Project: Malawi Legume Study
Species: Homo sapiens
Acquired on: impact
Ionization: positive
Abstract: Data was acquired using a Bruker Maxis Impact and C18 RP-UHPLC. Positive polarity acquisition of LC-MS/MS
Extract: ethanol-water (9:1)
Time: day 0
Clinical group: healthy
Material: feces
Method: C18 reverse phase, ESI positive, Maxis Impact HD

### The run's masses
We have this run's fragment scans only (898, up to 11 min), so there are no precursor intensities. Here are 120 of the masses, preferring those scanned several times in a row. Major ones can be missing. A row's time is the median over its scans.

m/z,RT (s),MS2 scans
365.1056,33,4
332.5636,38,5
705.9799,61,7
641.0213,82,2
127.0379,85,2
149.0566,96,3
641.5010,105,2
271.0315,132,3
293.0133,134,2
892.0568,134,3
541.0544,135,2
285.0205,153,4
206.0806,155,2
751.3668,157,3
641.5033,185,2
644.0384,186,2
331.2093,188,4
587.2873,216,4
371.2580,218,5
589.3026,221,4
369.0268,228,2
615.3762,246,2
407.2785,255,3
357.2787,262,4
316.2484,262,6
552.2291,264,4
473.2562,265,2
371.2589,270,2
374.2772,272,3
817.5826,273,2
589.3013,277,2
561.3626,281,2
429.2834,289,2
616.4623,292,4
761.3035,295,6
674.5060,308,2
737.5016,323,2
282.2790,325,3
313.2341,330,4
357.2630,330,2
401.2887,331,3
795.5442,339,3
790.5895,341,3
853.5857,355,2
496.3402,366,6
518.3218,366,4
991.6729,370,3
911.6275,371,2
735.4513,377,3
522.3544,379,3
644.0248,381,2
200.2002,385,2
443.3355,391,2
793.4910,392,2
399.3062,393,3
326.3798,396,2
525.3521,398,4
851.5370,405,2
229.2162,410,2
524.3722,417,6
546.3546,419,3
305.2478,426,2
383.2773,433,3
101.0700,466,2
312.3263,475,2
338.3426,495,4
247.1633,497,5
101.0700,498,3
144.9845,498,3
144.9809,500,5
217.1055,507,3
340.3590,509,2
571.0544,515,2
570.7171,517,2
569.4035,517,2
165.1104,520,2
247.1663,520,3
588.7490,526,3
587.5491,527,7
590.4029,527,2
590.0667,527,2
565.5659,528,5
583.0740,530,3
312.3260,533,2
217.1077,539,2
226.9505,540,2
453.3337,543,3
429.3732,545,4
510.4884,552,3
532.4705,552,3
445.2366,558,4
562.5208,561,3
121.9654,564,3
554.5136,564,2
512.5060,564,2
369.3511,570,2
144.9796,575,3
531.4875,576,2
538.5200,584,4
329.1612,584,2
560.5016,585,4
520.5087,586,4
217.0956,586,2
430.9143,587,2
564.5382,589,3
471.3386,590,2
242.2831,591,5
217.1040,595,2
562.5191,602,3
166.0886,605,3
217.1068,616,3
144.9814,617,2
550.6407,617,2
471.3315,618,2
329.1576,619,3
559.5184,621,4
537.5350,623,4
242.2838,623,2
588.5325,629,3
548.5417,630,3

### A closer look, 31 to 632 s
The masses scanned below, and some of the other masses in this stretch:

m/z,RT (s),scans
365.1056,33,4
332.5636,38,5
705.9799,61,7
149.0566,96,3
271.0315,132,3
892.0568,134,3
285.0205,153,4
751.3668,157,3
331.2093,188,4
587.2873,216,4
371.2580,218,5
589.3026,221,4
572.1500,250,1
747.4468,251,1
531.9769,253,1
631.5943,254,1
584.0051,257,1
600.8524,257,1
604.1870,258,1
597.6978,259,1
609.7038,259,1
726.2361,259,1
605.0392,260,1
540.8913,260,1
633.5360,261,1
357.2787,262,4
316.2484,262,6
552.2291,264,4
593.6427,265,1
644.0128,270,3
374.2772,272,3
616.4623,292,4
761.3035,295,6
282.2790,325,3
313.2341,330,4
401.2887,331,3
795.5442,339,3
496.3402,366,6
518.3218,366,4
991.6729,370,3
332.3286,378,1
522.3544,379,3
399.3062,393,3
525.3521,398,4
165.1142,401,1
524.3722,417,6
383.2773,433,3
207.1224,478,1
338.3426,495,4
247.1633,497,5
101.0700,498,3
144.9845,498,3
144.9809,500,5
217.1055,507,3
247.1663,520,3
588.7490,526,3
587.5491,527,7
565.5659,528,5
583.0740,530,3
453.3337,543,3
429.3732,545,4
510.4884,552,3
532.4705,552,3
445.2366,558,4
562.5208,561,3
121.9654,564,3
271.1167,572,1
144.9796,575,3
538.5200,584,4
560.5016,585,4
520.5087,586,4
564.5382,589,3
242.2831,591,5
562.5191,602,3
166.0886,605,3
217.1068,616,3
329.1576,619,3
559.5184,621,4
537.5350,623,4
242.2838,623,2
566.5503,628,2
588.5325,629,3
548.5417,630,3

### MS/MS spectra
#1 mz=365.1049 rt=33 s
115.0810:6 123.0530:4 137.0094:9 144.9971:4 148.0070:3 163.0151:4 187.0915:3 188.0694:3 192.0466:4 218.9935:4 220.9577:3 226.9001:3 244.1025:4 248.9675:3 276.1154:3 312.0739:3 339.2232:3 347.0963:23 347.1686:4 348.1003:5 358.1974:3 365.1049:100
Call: Best ion formula, uncertain: C12H22NaO11+.

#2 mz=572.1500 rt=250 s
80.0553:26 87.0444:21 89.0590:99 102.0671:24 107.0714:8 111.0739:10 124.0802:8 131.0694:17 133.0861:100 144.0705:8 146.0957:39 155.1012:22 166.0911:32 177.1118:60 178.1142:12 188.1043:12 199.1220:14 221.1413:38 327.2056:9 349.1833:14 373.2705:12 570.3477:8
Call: By mass alone: 89.0590 C4H9O2+, 87.0444 C4H7O2+. Often a marker: 89.0590 (polyethylene glycol unit); isomers are possible.

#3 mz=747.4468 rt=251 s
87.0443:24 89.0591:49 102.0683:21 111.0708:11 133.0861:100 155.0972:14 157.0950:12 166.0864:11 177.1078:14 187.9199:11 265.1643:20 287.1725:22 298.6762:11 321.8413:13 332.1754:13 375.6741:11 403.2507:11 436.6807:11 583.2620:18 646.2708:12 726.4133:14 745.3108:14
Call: By mass alone: 89.0591 C4H9O2+, 87.0443 C4H7O2+. Often a marker: 89.0591 (polyethylene glycol unit); isomers are possible.

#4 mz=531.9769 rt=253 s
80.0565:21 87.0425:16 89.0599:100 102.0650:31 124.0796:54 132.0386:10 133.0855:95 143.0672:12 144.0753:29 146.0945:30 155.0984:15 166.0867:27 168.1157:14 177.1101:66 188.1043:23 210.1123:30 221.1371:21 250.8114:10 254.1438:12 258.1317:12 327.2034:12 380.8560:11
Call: By mass alone: 102.0650 C3H8N3O+, 89.0599 C4H9O2+. Often a marker: 89.0599 (polyethylene glycol unit); isomers are possible.

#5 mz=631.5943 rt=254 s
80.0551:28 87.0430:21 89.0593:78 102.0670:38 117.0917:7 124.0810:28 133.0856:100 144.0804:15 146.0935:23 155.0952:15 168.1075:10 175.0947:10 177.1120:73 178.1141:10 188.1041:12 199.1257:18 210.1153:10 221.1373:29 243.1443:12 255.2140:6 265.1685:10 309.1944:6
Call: By mass alone: 89.0593 C4H9O2+, 87.0430 C4H7O2+. Often a marker: 89.0593 (polyethylene glycol unit); isomers are possible.

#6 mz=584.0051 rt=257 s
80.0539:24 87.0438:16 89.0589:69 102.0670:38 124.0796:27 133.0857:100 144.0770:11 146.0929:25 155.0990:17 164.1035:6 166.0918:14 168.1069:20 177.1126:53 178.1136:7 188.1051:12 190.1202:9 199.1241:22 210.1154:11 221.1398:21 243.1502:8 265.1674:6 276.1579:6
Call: By mass alone: 89.0589 C4H9O2+, 87.0438 C4H7O2+. Often a marker: 89.0589 (polyethylene glycol unit); isomers are possible.

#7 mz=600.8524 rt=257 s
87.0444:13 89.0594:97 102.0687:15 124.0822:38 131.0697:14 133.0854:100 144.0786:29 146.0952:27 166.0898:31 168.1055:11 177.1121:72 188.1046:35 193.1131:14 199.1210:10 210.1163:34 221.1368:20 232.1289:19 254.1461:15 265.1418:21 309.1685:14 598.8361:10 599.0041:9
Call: By mass alone: 89.0594 C4H9O2+, 87.0444 C4H7O2+. Often a marker: 89.0594 (polyethylene glycol unit); isomers are possible.

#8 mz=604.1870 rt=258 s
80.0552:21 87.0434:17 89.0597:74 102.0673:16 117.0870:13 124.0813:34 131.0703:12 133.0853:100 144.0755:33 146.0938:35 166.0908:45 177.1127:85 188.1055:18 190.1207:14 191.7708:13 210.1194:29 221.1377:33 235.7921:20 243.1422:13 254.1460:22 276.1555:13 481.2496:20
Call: By mass alone: 89.0597 C4H9O2+, 87.0434 C4H7O2+. Often a marker: 89.0597 (polyethylene glycol unit); isomers are possible.

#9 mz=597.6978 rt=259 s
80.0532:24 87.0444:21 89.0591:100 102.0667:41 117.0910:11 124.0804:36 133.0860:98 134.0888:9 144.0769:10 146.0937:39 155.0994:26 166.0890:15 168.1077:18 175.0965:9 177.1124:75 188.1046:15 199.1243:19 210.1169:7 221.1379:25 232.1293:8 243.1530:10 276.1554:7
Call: By mass alone: 89.0591 C4H9O2+, 87.0444 C4H7O2+. Often a marker: 89.0591 (polyethylene glycol unit); isomers are possible.

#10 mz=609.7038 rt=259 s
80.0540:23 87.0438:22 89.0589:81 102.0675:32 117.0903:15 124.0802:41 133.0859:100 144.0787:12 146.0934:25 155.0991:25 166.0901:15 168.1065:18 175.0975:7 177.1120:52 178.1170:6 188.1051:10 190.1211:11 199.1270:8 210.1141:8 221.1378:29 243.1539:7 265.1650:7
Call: By mass alone: 89.0589 C4H9O2+, 87.0438 C4H7O2+. Often a marker: 89.0589 (polyethylene glycol unit); isomers are possible.

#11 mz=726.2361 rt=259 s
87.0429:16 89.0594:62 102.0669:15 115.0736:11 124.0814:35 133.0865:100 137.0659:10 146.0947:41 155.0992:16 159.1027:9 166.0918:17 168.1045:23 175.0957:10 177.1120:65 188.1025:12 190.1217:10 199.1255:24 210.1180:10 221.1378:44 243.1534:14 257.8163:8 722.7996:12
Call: By mass alone: 89.0594 C4H9O2+, 87.0429 C4H7O2+. Often a marker: 89.0594 (polyethylene glycol unit); isomers are possible.

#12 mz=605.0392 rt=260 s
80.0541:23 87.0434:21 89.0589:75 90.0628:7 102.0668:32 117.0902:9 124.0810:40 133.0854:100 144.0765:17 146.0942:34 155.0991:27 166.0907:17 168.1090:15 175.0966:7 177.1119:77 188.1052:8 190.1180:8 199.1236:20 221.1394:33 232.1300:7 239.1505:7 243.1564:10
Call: By mass alone: 89.0589 C4H9O2+, 87.0434 C4H7O2+. Often a marker: 89.0589 (polyethylene glycol unit); isomers are possible.

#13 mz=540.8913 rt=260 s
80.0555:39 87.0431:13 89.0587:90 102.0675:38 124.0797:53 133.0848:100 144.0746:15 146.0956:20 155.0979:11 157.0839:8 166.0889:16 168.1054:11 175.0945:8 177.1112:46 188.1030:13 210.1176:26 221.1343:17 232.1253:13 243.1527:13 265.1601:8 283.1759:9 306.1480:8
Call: By mass alone: 89.0587 C4H9O2+, 87.0431 C4H7O2+. Often a marker: 89.0587 (polyethylene glycol unit); isomers are possible.

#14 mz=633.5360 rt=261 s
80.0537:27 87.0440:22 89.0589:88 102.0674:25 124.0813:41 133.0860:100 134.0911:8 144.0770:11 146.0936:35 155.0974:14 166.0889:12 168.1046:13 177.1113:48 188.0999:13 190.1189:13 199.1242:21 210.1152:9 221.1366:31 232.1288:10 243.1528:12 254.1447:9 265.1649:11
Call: By mass alone: 89.0589 C4H9O2+, 87.0440 C4H7O2+. Often a marker: 89.0589 (polyethylene glycol unit); isomers are possible.

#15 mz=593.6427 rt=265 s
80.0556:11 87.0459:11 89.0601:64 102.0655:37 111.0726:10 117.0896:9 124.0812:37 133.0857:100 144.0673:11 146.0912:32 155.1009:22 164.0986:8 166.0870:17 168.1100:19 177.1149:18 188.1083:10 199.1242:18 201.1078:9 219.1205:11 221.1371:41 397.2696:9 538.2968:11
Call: By mass alone: 146.0912 C5H12N3O2+, 102.0655 C3H8N3O+, 89.0601 C4H9O2+. Often a marker: 89.0601 (polyethylene glycol unit); isomers are possible.

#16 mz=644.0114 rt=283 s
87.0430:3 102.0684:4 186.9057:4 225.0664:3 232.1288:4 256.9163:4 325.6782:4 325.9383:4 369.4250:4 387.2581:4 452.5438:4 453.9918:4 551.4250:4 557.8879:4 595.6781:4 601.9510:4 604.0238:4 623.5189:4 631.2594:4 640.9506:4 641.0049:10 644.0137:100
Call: By mass alone: 87.0430 C4H7O2+.

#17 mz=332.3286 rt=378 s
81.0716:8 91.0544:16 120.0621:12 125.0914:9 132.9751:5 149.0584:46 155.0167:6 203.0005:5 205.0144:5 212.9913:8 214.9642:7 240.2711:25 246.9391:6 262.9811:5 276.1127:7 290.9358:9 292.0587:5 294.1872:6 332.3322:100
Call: Best ion formula, uncertain: C23H42N+. This scan alone may not settle the call.

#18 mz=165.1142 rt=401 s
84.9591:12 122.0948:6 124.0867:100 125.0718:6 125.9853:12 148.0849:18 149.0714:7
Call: Formula candidates: C8H13N4+ 0.48.

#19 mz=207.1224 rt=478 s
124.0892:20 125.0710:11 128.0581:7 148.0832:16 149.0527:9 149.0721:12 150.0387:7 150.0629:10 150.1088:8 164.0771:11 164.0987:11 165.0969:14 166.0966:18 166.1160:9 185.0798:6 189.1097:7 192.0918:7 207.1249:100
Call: Best ion formula, uncertain: C10H15N4O+. This scan alone may not settle the call.

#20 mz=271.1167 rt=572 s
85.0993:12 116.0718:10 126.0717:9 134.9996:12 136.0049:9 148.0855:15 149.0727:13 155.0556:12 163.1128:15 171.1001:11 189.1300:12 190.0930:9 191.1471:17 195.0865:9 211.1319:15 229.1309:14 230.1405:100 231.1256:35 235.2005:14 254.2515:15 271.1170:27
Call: By mass alone: 163.1128 C11H15O+, 116.0718 C5H10NO2+.

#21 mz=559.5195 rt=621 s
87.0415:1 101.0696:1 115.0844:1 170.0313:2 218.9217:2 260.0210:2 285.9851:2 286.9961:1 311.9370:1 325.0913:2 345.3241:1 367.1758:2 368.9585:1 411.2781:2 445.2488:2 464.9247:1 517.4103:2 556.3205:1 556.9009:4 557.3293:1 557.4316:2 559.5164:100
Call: Best ion formula, uncertain: C34H68N2NaO2+. This ion alone may not settle the call.

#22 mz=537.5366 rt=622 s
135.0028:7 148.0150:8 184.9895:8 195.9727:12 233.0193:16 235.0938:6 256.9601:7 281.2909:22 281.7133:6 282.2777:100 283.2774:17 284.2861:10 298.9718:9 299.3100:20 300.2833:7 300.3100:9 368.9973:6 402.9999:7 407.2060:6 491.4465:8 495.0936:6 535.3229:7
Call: C34H69N2O2+; most likely C34H68N2O2 as [M+H]+. No structure assigned. Confidence 0.74. Class: Fatty Acyls.
Peaks:
282.2777 = C18H36NO+
Structure candidates for C34H68N2O2 [M+H]+, most likely first:
N-[2-(hexadecanoylamino)ethyl]hexadecanamide, CCCCCCCCCCCCCCCC(=O)NCCNC(=O)CCCCCCCCCCCCCCC: 0.39
2-hexyl-N-[2-(2-hexyldecanoylamino)ethyl]decanamide, CCCCCCCCC(CCCCCC)C(=O)NCCNC(=O)C(CCCCCC)CCCCCCCC: 0.04
none of these: 0.57

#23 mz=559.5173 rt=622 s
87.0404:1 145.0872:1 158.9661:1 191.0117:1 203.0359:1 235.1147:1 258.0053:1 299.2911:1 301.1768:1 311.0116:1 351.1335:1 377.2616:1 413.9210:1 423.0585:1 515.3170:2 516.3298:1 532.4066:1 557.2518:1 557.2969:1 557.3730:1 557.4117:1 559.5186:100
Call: Appears at about the same time as scan 22, and the two masses fit one molecule, C34H68N2O2, as [M+H]+ there and [M+Na]+ here. The ion is then C34H68N2NaO2+.

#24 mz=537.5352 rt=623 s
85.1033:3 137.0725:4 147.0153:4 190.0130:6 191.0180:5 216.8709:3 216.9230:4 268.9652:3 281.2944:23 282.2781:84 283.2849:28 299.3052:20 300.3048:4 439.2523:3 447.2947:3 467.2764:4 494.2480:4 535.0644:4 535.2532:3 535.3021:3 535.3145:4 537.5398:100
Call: Tentatively N-[2-(hexadecanoylamino)ethyl]hexadecanamide, CCCCCCCCCCCCCCCC(=O)NCCNC(=O)CCCCCCCCCCCCCCC or a related isomer (C34H68N2O2, [M+H]+). Confidence 0.59. Class: Fatty Acyls. This scan alone may not settle the call.
Peaks:
281.2944 = C18H37N2+
282.2781 = C18H36NO+
299.3052 = C18H39N2O+
537.5398 = C34H69N2O2+ (precursor)

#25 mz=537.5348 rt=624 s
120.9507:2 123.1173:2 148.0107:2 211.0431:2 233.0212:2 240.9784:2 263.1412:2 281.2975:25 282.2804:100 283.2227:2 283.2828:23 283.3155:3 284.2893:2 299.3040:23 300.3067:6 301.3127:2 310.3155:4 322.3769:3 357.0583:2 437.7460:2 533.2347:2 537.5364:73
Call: Tentatively N-[2-(hexadecanoylamino)ethyl]hexadecanamide, CCCCCCCCCCCCCCCC(=O)NCCNC(=O)CCCCCCCCCCCCCCC or a related isomer (C34H68N2O2, [M+H]+). This scan alone may not settle the call. Confidence 0.68.
Peaks:
281.2975 = C18H37N2+
282.2804 = C18H36NO+
299.3040 = C18H39N2O+
537.5364 = C34H69N2O2+ (precursor)

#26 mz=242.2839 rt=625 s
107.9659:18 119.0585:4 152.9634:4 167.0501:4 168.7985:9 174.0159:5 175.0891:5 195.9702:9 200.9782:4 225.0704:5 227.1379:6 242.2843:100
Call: Best ion formula, uncertain: C16H36N+.

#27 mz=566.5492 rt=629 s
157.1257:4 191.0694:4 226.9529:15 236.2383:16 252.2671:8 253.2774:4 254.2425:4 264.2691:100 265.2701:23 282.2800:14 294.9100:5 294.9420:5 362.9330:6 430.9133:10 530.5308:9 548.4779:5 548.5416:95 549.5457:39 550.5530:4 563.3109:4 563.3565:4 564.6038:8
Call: ceramide; Cer 18:1;O2/18:0; C36H71NO3; [M+H]+. Double-bond positions are not determined.
Peaks:
236.2383 = C16H30N+
252.2671 = C17H34N+
264.2691 = C18H34N+
282.2800 = C18H36NO+
530.5308 = C36H68NO+ loss of 2 H2O
548.5416 = C36H70NO2+ loss of H2O

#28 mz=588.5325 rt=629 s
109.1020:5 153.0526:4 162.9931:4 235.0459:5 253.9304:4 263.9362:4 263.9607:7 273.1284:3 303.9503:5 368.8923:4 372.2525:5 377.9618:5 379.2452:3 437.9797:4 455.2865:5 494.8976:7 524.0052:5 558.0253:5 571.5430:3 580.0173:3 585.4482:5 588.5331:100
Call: Elutes with scan 27, and together they fit one molecule, C36H71NO3, as [M+H]+ there and [M+Na]+ here. From this scan alone: Best ion formula, uncertain: C38H70NO3+. This scan alone may not settle the call.

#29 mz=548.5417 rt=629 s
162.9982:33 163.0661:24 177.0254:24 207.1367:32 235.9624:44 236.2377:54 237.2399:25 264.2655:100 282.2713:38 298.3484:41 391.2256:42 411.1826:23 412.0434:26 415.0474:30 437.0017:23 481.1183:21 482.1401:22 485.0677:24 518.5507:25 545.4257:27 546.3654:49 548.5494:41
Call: Best ion formula, uncertain: C36H70NO2+. Some main peaks are unassigned, so the spectrum may be mixed.

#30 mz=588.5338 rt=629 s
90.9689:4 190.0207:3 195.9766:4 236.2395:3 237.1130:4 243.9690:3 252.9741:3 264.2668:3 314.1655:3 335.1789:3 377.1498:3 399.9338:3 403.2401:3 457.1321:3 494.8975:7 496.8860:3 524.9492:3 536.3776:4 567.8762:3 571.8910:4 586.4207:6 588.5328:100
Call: Elutes with scan 27, and together they fit one molecule, C36H71NO3, as [M+H]+ there and [M+Na]+ here. From this scan alone: Best ion formula, uncertain: C38H70NO3+. This scan alone may not settle the call.

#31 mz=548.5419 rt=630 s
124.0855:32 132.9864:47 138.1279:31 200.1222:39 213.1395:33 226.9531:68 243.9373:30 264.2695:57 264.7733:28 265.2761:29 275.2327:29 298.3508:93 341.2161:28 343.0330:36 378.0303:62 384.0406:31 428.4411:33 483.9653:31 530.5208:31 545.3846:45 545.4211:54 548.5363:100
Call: Ion formula C36H70NO2+; adduct and structure open. This scan alone may not settle the call. Some main peaks are unassigned, so the spectrum may be mixed.

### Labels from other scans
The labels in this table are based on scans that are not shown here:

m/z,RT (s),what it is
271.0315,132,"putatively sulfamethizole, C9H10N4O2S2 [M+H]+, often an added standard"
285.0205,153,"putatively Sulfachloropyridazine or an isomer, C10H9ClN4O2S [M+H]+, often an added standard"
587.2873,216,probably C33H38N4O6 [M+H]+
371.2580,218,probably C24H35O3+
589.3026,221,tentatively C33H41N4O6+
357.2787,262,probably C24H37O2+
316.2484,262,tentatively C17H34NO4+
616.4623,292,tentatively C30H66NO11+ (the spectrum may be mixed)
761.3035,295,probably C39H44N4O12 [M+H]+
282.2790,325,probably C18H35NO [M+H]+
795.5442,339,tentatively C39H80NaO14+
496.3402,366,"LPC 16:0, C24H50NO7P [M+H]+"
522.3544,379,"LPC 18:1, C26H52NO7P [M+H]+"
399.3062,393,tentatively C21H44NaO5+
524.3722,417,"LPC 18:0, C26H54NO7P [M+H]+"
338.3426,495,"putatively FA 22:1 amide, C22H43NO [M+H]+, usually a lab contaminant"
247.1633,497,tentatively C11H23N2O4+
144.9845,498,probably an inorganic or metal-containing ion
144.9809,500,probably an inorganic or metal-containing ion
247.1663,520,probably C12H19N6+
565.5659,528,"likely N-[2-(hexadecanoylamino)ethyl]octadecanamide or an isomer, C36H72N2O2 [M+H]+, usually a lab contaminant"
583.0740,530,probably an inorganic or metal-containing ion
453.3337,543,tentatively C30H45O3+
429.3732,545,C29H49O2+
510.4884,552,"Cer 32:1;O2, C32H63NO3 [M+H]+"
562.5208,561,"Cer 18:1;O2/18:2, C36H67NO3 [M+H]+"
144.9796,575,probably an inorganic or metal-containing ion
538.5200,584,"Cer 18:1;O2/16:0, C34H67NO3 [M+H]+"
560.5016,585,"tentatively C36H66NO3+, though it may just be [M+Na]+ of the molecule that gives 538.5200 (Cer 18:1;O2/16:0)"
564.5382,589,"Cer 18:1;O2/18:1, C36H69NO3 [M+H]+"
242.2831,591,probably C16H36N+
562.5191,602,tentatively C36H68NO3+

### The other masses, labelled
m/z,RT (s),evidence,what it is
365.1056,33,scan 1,tentatively C12H22NaO11+
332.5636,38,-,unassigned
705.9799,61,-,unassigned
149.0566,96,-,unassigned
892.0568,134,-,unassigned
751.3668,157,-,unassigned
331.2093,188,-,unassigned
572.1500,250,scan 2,unassigned
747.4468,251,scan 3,unassigned
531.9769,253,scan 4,unassigned
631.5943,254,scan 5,unassigned
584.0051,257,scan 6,unassigned
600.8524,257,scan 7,unassigned
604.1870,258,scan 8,unassigned
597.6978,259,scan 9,unassigned
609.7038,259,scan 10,unassigned
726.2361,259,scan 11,unassigned
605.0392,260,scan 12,unassigned
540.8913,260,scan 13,unassigned
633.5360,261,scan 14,unassigned
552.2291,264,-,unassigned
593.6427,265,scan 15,unassigned
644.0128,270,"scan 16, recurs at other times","unassigned (perhaps background, or a peak's tail)"
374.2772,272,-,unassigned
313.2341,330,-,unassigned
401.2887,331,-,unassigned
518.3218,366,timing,probably [M+Na]+ of the molecule that gives 496.3402 (LPC 16:0)
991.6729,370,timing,probably [2M+H]+ of the molecule that gives 496.3402 (LPC 16:0)
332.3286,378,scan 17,tentatively C23H42N+
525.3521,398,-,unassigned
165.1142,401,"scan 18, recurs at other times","unassigned (perhaps background, or a peak's tail)"
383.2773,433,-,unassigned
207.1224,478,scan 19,tentatively C10H15N4O+
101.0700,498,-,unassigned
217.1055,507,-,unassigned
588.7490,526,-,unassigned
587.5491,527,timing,"probably [M+Na]+ of the molecule that gives 565.5659 (likely N-[2-(hexadecanoylamino)ethyl]octadecanamide or an isomer), usually a lab contaminant"
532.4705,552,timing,probably [M+Na]+ of the molecule that gives 510.4884 (Cer 32:1;O2)
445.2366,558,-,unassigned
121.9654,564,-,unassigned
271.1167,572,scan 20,unassigned
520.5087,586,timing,probably [M+H-H2O]+ of the molecule that gives 538.5200 (Cer 18:1;O2/16:0)
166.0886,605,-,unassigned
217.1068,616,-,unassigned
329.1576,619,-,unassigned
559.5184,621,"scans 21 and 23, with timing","probably [M+Na]+ of the molecule that gives 537.5350 (tentatively N-[2-(hexadecanoylamino)ethyl]hexadecanamide or an isomer), usually a lab contaminant"
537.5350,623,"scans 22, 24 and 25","tentatively N-[2-(hexadecanoylamino)ethyl]hexadecanamide or an isomer, C34H68N2O2 [M+H]+, usually a lab contaminant"
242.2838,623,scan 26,tentatively C16H36N+
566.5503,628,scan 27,"Cer 18:1;O2/18:0, C36H71NO3 [M+H]+"
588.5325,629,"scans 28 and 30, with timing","tentatively C38H70NO3+, though it may just be [M+Na]+ of the molecule that gives 566.5503 (Cer 18:1;O2/18:0)"
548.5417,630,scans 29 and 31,tentatively C36H70NO2+ (the spectrum may be mixed)

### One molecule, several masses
- At 366 s, 3 masses probably come from one molecule, LPC 16:0 (C24H50NO7P): 496.3402 [M+H]+, 518.3218 [M+Na]+ and 991.6729 [2M+H]+.
- At 528 s, 2 masses probably come from one molecule, likely N-[2-(hexadecanoylamino)ethyl]octadecanamide or an isomer (C36H72N2O2), usually a lab contaminant: 565.5659 [M+H]+ and 587.5491 [M+Na]+.
- At 552 s, 2 masses probably come from one molecule, Cer 32:1;O2 (C32H63NO3): 510.4884 [M+H]+ and 532.4705 [M+Na]+.
- At 584 s, 2 masses probably come from one molecule, Cer 18:1;O2/16:0 (C34H67NO3): 538.5200 [M+H]+ and 520.5087 [M+H-H2O]+.
- At 623 s, 2 masses probably come from one molecule, tentatively N-[2-(hexadecanoylamino)ethyl]hexadecanamide or an isomer (C34H68N2O2), usually a lab contaminant: 537.5350 [M+H]+ and 559.5184 [M+Na]+.